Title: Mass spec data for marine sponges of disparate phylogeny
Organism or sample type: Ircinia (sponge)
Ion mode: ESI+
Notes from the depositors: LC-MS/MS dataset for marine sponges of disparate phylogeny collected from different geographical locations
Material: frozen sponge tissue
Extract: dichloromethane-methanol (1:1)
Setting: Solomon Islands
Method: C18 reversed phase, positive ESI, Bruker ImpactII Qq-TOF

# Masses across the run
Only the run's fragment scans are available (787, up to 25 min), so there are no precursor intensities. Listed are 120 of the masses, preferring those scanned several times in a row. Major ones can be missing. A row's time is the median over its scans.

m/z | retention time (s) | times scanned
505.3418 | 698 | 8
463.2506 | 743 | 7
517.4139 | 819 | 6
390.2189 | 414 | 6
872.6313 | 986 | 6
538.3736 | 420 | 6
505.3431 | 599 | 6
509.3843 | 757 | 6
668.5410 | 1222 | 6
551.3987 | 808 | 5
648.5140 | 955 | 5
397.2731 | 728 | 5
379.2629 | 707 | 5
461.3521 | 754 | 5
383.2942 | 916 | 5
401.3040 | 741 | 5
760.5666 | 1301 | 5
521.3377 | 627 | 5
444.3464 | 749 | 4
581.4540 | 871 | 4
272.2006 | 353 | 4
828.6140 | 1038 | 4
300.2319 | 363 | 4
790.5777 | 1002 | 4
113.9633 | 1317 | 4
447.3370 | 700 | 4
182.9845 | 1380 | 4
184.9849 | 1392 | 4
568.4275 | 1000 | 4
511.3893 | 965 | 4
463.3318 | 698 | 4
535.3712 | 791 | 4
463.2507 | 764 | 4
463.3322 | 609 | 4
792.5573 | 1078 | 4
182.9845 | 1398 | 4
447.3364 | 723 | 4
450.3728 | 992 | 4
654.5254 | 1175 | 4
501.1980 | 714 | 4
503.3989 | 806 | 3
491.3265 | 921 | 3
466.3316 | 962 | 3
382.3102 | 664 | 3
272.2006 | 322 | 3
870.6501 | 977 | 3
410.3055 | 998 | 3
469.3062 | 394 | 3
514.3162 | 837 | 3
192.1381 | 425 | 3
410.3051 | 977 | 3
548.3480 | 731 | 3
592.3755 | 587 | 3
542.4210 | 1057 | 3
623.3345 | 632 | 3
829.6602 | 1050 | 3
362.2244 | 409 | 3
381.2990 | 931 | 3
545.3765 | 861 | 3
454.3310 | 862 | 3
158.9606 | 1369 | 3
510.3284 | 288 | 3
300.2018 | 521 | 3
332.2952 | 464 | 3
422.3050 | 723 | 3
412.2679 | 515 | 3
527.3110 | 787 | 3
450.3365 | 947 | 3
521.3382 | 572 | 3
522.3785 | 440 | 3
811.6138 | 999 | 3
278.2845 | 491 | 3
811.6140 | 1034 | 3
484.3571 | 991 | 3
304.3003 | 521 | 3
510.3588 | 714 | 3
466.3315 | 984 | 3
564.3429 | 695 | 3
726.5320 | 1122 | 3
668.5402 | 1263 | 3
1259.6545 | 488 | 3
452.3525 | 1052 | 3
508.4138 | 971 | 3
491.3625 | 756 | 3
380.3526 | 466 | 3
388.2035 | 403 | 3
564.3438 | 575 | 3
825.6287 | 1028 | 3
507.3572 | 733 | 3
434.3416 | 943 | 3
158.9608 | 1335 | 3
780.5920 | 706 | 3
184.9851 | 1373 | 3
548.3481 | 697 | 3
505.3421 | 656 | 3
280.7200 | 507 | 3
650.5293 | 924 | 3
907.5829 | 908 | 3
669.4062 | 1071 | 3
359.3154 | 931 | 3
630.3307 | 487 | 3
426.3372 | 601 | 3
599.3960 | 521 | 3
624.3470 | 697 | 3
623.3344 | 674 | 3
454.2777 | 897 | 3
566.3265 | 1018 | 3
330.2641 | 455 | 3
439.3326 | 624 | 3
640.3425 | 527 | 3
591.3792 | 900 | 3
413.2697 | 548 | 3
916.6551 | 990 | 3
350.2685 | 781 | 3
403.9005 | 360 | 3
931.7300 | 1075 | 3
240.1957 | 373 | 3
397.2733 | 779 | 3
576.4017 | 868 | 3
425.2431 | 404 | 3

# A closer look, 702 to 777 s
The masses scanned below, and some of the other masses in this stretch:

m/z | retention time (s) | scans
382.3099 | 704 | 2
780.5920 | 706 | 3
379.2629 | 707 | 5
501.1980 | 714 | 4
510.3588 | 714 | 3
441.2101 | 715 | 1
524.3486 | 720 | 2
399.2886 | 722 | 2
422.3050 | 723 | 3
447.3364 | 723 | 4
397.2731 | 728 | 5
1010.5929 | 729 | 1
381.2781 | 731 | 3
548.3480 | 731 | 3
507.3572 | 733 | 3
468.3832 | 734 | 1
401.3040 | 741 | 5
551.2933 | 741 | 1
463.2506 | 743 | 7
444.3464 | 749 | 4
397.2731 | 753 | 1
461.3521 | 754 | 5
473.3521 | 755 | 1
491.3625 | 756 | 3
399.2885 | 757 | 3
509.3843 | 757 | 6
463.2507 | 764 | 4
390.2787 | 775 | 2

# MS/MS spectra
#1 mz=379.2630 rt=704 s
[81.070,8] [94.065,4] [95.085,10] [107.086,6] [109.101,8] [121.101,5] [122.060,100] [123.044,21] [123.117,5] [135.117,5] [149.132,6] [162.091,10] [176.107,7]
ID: Ion formula probably C26H35O2+. This ion alone may not settle the call. Much of the strong signal is not assigned to this ion.

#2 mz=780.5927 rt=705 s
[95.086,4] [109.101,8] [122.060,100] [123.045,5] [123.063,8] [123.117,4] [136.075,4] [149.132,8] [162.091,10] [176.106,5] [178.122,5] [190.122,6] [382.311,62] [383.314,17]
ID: By mass alone: 149.132 C11H17+, 109.101 C8H13+.

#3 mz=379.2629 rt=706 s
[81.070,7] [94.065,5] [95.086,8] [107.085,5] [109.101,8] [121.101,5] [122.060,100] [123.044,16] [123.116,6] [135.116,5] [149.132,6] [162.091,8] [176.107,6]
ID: Ion formula probably C26H35O2+. This ion alone may not settle the call. Much of the strong signal is not assigned to this ion.

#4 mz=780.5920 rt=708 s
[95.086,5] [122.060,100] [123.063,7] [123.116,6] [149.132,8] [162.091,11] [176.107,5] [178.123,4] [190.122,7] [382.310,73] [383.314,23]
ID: By mass alone: 123.116 C9H15+, 95.086 C7H11+.

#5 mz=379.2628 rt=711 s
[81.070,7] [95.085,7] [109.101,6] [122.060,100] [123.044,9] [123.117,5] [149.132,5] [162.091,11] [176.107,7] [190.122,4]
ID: Ion formula C26H35O2+; adduct and structure open. This ion alone may not settle the call. Much of the strong signal is not assigned to this ion.

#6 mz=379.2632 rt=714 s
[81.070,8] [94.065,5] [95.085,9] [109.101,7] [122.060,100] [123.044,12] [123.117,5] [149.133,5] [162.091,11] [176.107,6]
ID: Ion formula C26H35O2+; adduct and structure open. This ion alone may not settle the call. Much of the strong signal is not assigned to this ion.

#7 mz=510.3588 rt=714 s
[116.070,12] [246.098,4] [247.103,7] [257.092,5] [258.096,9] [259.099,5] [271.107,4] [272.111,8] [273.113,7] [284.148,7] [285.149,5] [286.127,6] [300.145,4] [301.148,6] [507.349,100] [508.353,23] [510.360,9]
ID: Ion formula probably C32H48NO4+. This scan alone may not settle the call. Much of the strong signal is not assigned to this ion.

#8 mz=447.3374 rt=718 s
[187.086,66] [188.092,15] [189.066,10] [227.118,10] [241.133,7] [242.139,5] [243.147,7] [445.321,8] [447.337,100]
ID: Likely formula C30H42N2O ([M+H]+, ion C30H43N2O+). Confidence 0.74.

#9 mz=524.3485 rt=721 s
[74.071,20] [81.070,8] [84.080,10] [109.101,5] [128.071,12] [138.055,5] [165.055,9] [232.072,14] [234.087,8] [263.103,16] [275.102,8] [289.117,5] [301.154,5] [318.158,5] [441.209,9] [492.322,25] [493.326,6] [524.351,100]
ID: Losses from the precursor: CH4O to 492.322. By mass alone: 109.101 C8H13+, 84.080 C5H10N+, 81.070 C6H9+, 74.071 C2H8N3+.

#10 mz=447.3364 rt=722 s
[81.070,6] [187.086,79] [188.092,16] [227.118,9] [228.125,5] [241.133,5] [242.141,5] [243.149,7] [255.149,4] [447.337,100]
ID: Fragment formulas: 255.149 C16H19N2O+, 243.149 C15H19N2O+, 241.133 C15H17N2O+, 227.118 C14H15N2O+, 187.086 C11H11N2O+, 81.070 C6H9+. Likely formula C30H42N2O ([M+H]+, ion C30H43N2O+). Confidence 0.75.

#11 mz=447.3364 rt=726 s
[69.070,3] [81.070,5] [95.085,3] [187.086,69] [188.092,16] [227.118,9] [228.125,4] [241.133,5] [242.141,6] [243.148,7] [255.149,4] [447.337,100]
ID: Likely formula C30H42N2O ([M+H]+, ion C30H43N2O+). Confidence 0.75.

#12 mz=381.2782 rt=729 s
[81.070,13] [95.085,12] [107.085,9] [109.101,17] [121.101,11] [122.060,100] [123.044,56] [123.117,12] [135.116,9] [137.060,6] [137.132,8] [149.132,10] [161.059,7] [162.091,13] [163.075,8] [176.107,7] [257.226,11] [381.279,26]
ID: Ion formula C26H37O2+; adduct and structure open. Confidence 0.92. Class: Prenol lipids.

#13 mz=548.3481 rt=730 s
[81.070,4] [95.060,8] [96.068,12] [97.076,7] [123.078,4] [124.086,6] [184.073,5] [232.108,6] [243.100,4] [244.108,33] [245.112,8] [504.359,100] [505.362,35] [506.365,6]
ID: Losses from the precursor: CO2 to 504.359. By mass alone: 97.076 C5H9N2+, 95.060 C5H7N2+.

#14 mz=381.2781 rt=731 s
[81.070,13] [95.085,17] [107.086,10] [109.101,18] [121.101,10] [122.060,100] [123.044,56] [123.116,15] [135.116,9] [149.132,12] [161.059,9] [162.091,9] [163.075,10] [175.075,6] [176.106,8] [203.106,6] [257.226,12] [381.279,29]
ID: Ion formula C26H37O2+; adduct and structure open. Confidence 0.92.

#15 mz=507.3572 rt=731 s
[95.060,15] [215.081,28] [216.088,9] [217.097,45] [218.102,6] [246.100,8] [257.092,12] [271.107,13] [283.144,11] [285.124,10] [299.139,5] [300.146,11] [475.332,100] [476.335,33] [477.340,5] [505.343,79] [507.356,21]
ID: Losses from the precursor: CH4O to 475.332. By mass alone: 95.060 C5H7N2+.

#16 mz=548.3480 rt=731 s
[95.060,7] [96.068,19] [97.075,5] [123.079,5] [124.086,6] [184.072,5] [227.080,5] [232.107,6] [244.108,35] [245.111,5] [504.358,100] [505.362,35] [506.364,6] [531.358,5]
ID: Losses from the precursor: CO2 to 504.358. By mass alone: 95.060 C5H7N2+.

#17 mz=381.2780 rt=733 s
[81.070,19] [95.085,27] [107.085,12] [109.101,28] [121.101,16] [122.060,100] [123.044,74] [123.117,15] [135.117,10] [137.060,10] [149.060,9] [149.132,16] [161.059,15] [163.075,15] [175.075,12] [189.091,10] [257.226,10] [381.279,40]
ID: Peaks explained: 123.044 C7H7O2+, 109.101 C8H13+. Ion formula C26H37O2+; adduct and structure open. Confidence 0.92.

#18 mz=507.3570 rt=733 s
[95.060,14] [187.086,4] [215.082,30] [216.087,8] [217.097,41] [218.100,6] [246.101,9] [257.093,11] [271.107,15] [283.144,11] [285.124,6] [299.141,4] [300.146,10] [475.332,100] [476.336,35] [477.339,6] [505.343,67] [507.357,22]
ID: Losses from the precursor: CH4O to 475.332. By mass alone: 95.060 C5H7N2+. Formula candidates: C32H47N2O3+, score 0.14.

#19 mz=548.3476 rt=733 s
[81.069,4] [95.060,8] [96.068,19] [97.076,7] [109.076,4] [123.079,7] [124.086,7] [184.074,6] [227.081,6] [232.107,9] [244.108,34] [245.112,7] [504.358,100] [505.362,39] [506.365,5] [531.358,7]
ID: Losses from the precursor: CO2 to 504.358. Tentatively the lipid LPC O-18:0 (C26H56NO6P, [M+K]+). This ion alone may not settle the call. Confidence 0.53.

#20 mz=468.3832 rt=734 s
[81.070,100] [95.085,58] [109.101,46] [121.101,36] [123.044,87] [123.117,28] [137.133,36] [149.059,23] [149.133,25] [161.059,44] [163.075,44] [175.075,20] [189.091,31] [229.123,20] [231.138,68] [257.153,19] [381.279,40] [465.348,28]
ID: Ion formula probably C31H50NO2+. Confidence 0.63.

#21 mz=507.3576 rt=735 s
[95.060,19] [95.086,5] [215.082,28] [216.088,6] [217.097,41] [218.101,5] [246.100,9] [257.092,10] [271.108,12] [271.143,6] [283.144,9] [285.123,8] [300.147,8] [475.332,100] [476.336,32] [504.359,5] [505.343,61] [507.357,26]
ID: Losses from the precursor: CH4O to 475.332. By mass alone: 95.060 C5H7N2+. Formula candidates: C32H47N2O3+, score 0.15.

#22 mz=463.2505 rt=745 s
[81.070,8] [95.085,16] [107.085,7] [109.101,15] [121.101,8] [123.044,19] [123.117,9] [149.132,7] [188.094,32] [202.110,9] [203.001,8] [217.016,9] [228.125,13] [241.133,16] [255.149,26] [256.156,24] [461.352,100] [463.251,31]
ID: Assigned product ions: 217.016 C8H9O5S+, 123.044 C7H7O2+, 109.101 C8H13+, 95.085 C7H11+. Likely formula C26H38O5S ([M+H]+, ion C26H39O5S+). Much of the strong signal is not assigned to this ion.

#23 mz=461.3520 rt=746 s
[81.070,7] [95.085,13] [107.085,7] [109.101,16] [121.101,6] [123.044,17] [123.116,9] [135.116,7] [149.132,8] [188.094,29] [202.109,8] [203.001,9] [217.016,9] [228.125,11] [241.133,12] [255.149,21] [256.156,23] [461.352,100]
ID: By mass alone: 149.132 C11H17+, 123.116 C9H15+, 109.101 C8H13+, 107.085 C8H11+, 95.085 C7H11+.

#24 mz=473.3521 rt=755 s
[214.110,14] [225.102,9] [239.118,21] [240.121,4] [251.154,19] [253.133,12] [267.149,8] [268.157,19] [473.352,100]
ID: Ion formula probably C32H45N2O+. This ion alone may not settle the call. Confidence 0.77.

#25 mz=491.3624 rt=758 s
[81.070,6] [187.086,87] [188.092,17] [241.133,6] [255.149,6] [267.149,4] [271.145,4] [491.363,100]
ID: [M+H]+ of C32H46N2O2; a weak lead is CCOCC1CCC2(CC)C(CCC3C4CCC(C(=O)Nc5ccc(C#N)cc5C)C4(C)CCC32)C1 or something close to it. Confidence 0.51.

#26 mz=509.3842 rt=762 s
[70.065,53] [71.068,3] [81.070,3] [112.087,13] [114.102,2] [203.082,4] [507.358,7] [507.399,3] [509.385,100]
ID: By mass alone: 81.070 C6H9+, 70.065 C4H8N+.

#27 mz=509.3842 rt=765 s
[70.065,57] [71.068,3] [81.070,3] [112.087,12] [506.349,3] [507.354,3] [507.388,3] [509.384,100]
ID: By mass alone: 81.070 C6H9+, 70.065 C4H8N+.

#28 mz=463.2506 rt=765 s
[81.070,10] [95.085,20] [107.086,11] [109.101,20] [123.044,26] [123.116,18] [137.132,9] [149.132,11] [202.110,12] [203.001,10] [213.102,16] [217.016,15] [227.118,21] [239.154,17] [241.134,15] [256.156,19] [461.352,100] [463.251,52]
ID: Fragment formulas: 217.016 C8H9O5S+, 149.132 C11H17+, 123.116 C9H15+, 123.044 C7H7O2+, 109.101 C8H13+, 95.085 C7H11+. Likely formula C26H38O5S ([M+H]+, ion C26H39O5S+).

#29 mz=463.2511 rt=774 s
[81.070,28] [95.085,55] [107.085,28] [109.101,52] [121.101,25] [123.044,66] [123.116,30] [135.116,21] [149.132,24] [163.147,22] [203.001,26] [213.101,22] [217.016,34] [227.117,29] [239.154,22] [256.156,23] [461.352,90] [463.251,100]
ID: Fragment formulas: 123.044 C7H7O2+, 95.085 C7H11+. Likely formula C26H38O5S ([M+H]+, ion C26H39O5S+). Confidence 0.86.

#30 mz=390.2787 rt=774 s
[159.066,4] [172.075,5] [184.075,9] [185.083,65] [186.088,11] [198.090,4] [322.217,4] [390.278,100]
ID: Ion formula probably C27H36NO+. Confidence 0.58.

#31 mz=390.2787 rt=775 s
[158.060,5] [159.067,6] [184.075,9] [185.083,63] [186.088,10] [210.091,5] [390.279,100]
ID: Ion formula probably C27H36NO+. Confidence 0.58.

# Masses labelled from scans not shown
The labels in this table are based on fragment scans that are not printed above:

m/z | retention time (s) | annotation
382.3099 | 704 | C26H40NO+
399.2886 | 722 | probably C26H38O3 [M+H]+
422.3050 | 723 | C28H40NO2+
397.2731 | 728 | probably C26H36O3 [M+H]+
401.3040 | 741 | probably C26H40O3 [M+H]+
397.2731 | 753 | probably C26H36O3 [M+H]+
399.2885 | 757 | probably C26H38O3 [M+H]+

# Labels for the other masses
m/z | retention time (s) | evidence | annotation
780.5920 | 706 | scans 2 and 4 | no label
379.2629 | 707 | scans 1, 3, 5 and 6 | tentatively C26H35O2+ (the spectrum may be mixed)
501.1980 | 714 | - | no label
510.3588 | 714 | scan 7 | tentatively C32H48NO4+ (the spectrum may be mixed)
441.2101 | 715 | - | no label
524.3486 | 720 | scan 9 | no label
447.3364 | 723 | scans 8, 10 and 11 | probably C30H42N2O [M+H]+
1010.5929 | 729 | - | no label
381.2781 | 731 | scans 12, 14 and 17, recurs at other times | C26H37O2+ (perhaps background, or a peak's tail)
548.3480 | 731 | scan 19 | tentatively LPC O-18:0, C26H56NO6P [M+K]+
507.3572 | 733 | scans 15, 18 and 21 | no label
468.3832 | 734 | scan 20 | tentatively C31H50NO2+
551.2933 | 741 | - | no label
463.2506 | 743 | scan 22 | probably C26H38O5S [M+H]+ (the spectrum may be mixed)
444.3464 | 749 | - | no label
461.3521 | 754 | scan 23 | no label
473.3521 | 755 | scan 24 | tentatively C32H45N2O+
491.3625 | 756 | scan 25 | tentatively CCOCC1CCC2(CC)C(CCC3C4CCC(C(=O)Nc5ccc(C#N)cc5C)C4(C)CCC32)C1 or an isomer, C32H46N2O2 [M+H]+
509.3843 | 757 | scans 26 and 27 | no label
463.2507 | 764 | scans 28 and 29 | probably C26H38O5S [M+H]+
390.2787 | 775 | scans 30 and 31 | tentatively C27H36NO+